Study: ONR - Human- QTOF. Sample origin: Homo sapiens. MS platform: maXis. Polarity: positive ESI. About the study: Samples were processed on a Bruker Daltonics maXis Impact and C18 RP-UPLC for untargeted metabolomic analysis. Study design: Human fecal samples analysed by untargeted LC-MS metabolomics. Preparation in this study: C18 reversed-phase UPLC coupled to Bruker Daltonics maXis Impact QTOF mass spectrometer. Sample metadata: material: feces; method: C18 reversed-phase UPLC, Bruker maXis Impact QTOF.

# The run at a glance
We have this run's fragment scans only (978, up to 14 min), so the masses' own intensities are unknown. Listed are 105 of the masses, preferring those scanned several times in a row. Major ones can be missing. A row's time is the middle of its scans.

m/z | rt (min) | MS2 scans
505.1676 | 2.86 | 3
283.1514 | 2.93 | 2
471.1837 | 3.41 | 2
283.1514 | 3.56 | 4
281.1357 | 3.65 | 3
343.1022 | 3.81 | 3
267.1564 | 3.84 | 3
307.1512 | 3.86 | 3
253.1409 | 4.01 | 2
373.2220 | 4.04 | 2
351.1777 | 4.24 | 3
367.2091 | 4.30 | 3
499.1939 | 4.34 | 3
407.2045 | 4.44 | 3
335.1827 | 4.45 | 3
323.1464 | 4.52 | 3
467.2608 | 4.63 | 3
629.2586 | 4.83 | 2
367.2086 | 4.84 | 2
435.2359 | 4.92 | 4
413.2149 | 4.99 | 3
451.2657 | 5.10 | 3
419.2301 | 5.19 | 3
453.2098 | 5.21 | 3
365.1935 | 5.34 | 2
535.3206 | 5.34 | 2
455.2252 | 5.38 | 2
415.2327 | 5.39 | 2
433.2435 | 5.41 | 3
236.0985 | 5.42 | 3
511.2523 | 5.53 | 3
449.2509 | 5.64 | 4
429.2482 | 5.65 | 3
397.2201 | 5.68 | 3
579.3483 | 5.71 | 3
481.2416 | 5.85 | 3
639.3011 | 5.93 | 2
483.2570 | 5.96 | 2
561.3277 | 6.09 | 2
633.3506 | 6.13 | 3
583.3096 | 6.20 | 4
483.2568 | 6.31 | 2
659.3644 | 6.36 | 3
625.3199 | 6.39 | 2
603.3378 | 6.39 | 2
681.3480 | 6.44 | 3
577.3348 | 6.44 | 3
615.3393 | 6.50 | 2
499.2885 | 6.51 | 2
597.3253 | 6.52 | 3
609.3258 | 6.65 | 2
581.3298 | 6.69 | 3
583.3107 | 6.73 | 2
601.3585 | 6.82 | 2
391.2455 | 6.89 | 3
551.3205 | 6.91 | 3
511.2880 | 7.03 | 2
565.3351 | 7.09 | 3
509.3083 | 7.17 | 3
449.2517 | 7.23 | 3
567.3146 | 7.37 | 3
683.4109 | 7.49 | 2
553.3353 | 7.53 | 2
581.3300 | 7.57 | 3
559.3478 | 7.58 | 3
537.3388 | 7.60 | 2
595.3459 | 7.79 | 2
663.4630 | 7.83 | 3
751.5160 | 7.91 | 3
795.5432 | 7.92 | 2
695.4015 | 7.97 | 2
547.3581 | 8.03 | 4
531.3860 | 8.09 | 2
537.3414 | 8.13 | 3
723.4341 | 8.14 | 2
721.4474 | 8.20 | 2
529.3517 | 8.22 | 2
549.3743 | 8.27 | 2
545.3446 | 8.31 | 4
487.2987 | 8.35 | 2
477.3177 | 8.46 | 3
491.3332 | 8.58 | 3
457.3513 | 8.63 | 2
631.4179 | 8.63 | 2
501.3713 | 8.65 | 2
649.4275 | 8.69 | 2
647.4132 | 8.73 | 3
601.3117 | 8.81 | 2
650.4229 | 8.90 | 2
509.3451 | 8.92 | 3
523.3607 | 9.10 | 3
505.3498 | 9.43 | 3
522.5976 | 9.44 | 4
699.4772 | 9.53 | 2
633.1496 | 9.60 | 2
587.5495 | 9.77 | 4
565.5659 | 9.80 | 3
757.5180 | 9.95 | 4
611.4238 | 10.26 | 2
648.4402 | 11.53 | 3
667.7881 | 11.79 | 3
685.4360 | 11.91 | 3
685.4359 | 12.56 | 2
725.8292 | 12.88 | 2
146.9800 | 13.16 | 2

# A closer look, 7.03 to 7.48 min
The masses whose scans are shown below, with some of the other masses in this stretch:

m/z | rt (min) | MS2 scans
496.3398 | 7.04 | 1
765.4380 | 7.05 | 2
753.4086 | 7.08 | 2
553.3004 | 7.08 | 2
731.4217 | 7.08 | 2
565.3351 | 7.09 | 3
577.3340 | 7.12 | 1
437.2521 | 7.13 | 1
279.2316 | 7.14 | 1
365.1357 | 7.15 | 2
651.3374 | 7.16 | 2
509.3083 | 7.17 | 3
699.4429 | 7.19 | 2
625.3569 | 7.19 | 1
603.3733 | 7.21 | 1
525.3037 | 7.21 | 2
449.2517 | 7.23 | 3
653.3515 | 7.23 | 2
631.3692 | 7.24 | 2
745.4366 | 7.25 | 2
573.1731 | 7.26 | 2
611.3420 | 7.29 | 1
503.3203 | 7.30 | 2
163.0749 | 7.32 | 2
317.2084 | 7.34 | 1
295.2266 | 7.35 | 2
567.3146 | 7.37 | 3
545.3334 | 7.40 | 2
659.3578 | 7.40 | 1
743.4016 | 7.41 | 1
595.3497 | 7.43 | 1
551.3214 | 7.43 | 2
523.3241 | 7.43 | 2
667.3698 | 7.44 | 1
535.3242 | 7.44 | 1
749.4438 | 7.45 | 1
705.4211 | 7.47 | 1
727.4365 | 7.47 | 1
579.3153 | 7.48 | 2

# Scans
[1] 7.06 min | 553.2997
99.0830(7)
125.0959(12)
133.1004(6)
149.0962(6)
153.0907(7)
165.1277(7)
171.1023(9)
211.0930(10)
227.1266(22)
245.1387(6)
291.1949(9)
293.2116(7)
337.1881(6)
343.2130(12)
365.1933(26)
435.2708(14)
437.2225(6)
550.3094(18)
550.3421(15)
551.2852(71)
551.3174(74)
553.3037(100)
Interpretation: Not annotated.

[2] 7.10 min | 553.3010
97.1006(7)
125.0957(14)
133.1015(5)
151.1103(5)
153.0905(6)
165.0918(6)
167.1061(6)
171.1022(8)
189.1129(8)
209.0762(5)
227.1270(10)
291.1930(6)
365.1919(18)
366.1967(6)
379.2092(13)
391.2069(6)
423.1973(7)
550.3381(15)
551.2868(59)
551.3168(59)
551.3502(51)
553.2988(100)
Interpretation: Low-mass fragments fit 133.1015 C10H13+, 97.1006 C7H13+.

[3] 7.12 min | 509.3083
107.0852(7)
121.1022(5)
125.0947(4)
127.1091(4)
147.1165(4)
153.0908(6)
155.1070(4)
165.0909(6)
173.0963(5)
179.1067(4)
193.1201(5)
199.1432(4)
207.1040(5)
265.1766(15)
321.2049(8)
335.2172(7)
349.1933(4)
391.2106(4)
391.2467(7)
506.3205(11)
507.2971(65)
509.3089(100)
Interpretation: Low-mass fragments fit 147.1165 C11H15+, 121.1022 C9H13+, 107.0852 C8H11+.

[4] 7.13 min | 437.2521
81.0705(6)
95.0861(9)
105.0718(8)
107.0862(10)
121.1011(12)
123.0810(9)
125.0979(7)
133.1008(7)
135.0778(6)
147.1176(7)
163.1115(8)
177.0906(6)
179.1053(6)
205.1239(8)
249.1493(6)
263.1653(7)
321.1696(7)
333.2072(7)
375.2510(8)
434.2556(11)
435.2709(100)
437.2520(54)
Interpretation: Low-mass fragments fit 147.1176 C11H15+, 133.1008 C10H13+, 123.0810 C8H11O+, 121.1011 C9H13+, 107.0862 C8H11+, 95.0861 C7H11+, 81.0705 C6H9+.

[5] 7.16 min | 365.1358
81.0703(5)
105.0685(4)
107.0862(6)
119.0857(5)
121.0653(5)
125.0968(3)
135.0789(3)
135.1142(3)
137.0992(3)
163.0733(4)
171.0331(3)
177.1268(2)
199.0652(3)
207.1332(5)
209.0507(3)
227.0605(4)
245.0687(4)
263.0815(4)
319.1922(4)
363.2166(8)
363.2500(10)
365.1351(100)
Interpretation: Low-mass fragments fit 119.0857 C9H11+, 107.0862 C8H11+, 81.0703 C6H9+.

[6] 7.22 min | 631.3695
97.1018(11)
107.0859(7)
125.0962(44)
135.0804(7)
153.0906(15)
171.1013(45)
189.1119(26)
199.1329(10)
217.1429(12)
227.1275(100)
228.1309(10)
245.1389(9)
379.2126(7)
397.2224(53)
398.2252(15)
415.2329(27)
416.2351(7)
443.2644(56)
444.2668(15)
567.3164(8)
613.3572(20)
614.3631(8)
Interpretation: C32H55O12+; most likely C32H54O12 as [M+H]+. No structure assigned.
Peak formulas, by exact mass: m/z 613.3572 C32H53O11+; m/z 567.3164 C30H47O10+; m/z 443.2644 C23H39O8+; m/z 415.2329 C21H35O8+; m/z 397.2224 C21H33O7+; m/z 379.2126 C21H31O6+; m/z 245.1389 C12H21O5+; m/z 227.1275 C12H19O4+; m/z 217.1429 C11H21O4+; m/z 199.1329 C11H19O3+; m/z 189.1119 C9H17O4+; m/z 171.1013 C9H15O3+; m/z 153.0906 C9H13O2+; m/z 135.0804 C9H11O+; m/z 107.0859 C8H11+; m/z 97.1018 C7H13+
Possible structures for C32H54O12 [M+H]+ (probability): CCOC(=O)CCCCCCCC(=O)OCC(COC(=O)CCCCCCCC(=O)O)OC(=O)CCCCCCCC(=O)O (in silico): 0.07; CCOC(=O)CCCCCCCC(=O)OC(COC(=O)CCCCCCCC(=O)O)COC(=O)CCCCCCCC(=O)O (in silico): 0.03; other: 0.90

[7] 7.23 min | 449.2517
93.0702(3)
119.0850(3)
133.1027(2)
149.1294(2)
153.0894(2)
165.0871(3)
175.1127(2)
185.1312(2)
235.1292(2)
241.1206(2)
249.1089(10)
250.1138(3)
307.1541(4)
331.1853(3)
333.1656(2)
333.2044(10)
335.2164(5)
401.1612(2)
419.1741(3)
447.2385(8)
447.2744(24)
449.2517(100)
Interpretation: Ion formula probably C23H38NaO7+.

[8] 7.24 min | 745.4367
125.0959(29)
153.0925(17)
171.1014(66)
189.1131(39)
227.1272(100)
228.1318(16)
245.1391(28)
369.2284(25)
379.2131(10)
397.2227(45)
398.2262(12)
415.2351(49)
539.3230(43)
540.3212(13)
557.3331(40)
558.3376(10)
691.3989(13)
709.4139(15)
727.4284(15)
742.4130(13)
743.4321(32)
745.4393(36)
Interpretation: Ion formula probably C38H65O14+.
Peak formulas, by exact mass: m/z 727.4284 C38H63O13+; m/z 709.4139 C38H61O12+; m/z 557.3331 C29H49O10+; m/z 539.3230 C29H47O9+; m/z 415.2351 C21H35O8+; m/z 397.2227 C21H33O7+; m/z 379.2131 C21H31O6+; m/z 369.2284 C20H33O6+; m/z 245.1391 C12H21O5+; m/z 227.1272 C12H19O4+; m/z 189.1131 C9H17O4+; m/z 171.1014 C9H15O3+

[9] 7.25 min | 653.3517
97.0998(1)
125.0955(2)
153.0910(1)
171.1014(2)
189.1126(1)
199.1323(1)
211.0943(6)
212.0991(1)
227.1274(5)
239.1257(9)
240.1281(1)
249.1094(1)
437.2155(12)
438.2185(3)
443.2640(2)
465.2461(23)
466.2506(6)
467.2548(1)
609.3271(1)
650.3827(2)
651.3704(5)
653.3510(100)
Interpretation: Appears at about the same time as scan 6, and the two masses fit one molecule, C32H54O12, as [M+H]+ there and [M+Na]+ here. So this ion is probably C32H54NaO12+.
Peak formulas, by exact mass: m/z 653.3510 C32H54NaO12+ precursor; m/z 239.1257 C11H20NaO4+; m/z 227.1274 C12H19O4+; m/z 211.0943 C9H16NaO4+; m/z 189.1126 C9H17O4+; m/z 171.1014 C9H15O3+

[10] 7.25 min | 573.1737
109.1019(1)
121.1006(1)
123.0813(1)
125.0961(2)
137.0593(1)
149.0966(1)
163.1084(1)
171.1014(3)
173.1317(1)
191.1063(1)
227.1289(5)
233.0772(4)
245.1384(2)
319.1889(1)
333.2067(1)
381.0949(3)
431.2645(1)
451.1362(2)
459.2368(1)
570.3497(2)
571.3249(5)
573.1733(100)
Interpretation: C30H30NaO10+; most likely C30H30O10 as [M+Na]+. No structure assigned. This ion alone may not settle the call.
Peak formulas, by exact mass: m/z 573.1733 C30H30NaO10+ precursor; m/z 245.1384 C12H21O5+; m/z 233.0772 C11H14NaO4+; m/z 227.1289 C12H19O4+; m/z 191.1063 C12H15O2+; m/z 173.1317 C13H17+; m/z 171.1014 C9H15O3+; m/z 163.1084 C9H16NaO+; m/z 149.0966 C10H13O+; m/z 137.0593 C8H9O2+; m/z 123.0813 C8H11O+; m/z 121.1006 C9H13+; m/z 109.1019 C8H13+

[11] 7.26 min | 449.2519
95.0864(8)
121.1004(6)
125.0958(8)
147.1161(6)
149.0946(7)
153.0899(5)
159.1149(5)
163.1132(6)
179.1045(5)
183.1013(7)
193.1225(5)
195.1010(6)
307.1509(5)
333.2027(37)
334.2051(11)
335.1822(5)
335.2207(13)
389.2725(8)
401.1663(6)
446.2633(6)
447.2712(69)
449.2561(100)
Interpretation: Low-mass fragments fit 95.0864 C7H11+.

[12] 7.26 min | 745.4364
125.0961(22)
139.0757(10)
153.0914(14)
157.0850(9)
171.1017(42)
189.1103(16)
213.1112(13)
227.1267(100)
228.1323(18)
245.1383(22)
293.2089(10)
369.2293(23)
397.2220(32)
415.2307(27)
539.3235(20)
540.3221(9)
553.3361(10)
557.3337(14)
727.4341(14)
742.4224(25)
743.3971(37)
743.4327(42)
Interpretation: Ion formula probably C38H65O14+.
Peak formulas, by exact mass: m/z 557.3337 C29H49O10+; m/z 553.3361 C30H49O9+; m/z 539.3235 C29H47O9+; m/z 415.2307 C21H35O8+; m/z 397.2220 C21H33O7+; m/z 369.2293 C20H33O6+; m/z 293.2089 C18H29O3+; m/z 245.1383 C12H21O5+; m/z 227.1267 C12H19O4+; m/z 213.1112 C11H17O4+; m/z 171.1017 C9H15O3+; m/z 157.0850 C8H13O3+; m/z 153.0914 C9H13O2+; m/z 139.0757 C8H11O2+

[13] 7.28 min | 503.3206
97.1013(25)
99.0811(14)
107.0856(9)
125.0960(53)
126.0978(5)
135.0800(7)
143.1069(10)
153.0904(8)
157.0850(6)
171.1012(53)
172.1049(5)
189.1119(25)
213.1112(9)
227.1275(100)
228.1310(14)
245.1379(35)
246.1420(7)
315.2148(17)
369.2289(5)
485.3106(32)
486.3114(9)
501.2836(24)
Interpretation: Losses from the precursor: H2O to 485.3106. Tentative formulas, best first: C26H47O9+ 0.90. The first would be C26H46O9 as [M+H]+. Under C26H47O9+: fragments: 485.3106 C26H45O8+, 369.2289 C20H33O6+, 315.2148 C17H31O5+, 245.1379 C12H21O5+, 227.1275 C12H19O4+, 213.1112 C11H17O4+, 189.1119 C9H17O4+, 171.1012 C9H15O3+, 157.0850 C8H13O3+, 153.0904 C9H13O2+, 143.1069 C8H15O2+, 135.0800 C9H11O+, 107.0856 C8H11+, 99.0811 C6H11O+, 97.1013 C7H13+.

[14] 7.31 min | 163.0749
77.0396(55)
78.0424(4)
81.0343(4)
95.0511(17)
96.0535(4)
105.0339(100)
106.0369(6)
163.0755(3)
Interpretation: Ion formula C10H11O2+; adduct and structure open.
Peak formulas, by exact mass: m/z 163.0755 C10H11O2+ precursor; m/z 105.0339 C7H5O+; m/z 77.0396 C6H5+

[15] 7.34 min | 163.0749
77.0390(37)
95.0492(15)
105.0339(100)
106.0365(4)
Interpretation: Ion formula C10H11O2+; adduct and structure open.
Peak formulas, by exact mass: m/z 105.0339 C7H5O+; m/z 95.0492 C6H7O+; m/z 77.0390 C6H5+

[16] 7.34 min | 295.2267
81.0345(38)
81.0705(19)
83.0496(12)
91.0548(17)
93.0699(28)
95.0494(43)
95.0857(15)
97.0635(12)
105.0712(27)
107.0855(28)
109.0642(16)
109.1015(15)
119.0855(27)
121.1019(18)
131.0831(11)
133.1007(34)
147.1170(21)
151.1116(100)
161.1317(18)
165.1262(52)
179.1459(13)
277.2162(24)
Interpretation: A weak lead: FA 18:3;O, C18H30O3, [M+H]+.
Peak formulas, by exact mass: m/z 277.2162 C18H29O2+; m/z 165.1262 C11H17O+; m/z 161.1317 C12H17+; m/z 151.1116 C10H15O+; m/z 147.1170 C11H15+; m/z 133.1007 C10H13+; m/z 121.1019 C9H13+; m/z 119.0855 C9H11+; m/z 109.1015 C8H13+; m/z 109.0642 C7H9O+; m/z 107.0855 C8H11+; m/z 95.0857 C7H11+; m/z 95.0494 C6H7O+; m/z 93.0699 C7H9+; m/z 91.0548 C7H7+; m/z 83.0496 C5H7O+; m/z 81.0705 C6H9+; m/z 81.0345 C5H5O+

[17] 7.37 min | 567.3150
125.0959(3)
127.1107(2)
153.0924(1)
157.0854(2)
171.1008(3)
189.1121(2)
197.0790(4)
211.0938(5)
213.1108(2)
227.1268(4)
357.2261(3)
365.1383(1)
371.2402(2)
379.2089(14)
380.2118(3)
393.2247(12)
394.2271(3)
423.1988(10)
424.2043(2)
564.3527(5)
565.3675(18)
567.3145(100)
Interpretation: Ion formula probably C28H48NaO10+.
Peak formulas, by exact mass: m/z 567.3145 C28H48NaO10+ precursor; m/z 423.1988 C20H32NaO8+; m/z 211.0938 C9H16NaO4+; m/z 197.0790 C8H14NaO4+; m/z 189.1121 C9H17O4+; m/z 171.1008 C9H15O3+; m/z 157.0854 C8H13O3+; m/z 127.1107 C8H15O+

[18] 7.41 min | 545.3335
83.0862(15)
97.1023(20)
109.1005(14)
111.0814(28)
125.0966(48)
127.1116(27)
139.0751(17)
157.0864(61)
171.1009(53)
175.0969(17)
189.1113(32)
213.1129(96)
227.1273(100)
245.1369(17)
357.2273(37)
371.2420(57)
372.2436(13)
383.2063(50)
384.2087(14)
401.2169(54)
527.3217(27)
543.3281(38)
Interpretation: Losses from the precursor: H2O to 527.3217. Tentative formulas, best first: C28H49O10+ 0.69. The first would be C28H48O10 as [M+H]+. Under C28H49O10+: fragment formulas: 527.3217 C28H47O9+, 401.2169 C20H33O8+, 383.2063 C20H31O7+, 371.2420 C20H35O6+, 357.2273 C19H33O6+, 245.1369 C12H21O5+, 227.1273 C12H19O4+, 213.1129 C11H17O4+, 189.1113 C9H17O4+, 175.0969 C8H15O4+, 171.1009 C9H15O3+, 157.0864 C8H13O3+, 139.0751 C8H11O2+, 127.1116 C8H15O+, 111.0814 C7H11O+, 109.1005 C8H13+, 97.1023 C7H13+, 83.0862 C6H11+.

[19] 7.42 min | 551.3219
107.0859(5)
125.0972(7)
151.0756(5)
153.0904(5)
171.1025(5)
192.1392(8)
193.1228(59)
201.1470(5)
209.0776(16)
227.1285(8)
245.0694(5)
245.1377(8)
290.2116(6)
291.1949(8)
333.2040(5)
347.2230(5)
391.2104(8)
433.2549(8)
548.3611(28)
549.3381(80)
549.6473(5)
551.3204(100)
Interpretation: Low-mass fragments fit 107.0859 C8H11+.

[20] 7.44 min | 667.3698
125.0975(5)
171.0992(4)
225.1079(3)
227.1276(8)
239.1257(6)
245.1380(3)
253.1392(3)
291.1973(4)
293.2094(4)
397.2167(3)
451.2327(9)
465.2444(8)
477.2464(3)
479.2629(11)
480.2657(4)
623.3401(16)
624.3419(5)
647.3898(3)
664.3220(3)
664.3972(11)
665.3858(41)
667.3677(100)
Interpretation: Unassigned.

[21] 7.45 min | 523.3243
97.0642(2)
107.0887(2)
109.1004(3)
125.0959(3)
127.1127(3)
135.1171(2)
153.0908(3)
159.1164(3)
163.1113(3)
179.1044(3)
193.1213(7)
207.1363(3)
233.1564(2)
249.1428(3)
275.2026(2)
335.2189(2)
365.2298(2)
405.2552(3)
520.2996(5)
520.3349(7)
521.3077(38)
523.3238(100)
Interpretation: Low-mass fragments fit 159.1164 C12H15+, 135.1171 C10H15+, 127.1127 C8H15O+.

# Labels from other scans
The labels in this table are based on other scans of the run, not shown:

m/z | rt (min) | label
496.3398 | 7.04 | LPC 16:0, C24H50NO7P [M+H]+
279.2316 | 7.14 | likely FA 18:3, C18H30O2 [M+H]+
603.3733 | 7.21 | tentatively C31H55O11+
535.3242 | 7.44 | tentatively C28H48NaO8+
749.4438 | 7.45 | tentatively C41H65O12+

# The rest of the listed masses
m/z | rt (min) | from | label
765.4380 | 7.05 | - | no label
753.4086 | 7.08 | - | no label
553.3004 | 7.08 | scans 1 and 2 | no label
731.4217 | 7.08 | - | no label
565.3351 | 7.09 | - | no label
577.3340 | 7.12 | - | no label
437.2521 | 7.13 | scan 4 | no label
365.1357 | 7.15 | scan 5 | no label
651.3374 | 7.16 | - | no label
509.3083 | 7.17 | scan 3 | no label
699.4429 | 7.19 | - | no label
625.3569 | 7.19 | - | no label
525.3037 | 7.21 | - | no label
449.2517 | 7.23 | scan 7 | tentatively C23H38NaO7+
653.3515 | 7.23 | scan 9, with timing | probably [M+Na]+ of the molecule that gives 631.3692 (C32H54O12)
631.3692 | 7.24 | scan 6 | probably C32H54O12 [M+H]+
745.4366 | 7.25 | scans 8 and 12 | tentatively C38H65O14+
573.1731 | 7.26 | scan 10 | probably C30H30O10 [M+Na]+
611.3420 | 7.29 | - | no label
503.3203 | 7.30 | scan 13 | no label
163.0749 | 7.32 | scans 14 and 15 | C10H11O2+
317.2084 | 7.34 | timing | probably [M+Na]+ of the molecule that gives 295.2266 (tentatively FA 18:3;O)
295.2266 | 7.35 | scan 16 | tentatively FA 18:3;O, C18H30O3 [M+H]+
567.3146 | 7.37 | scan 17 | tentatively C28H48NaO10+
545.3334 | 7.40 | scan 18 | no label
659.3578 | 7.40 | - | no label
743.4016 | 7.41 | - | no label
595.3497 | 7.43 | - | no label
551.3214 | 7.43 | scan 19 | no label
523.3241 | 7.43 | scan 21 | no label
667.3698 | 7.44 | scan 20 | no label
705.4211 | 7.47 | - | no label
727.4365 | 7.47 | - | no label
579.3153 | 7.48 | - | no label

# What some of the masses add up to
- At 7.24 min, 2 masses probably come from one molecule, C32H54O12: 631.3692 [M+H]+ and 653.3515 [M+Na]+.
- At 7.35 min, 2 masses probably come from one molecule, tentatively FA 18:3;O (C18H30O3): 295.2266 [M+H]+ and 317.2084 [M+Na]+.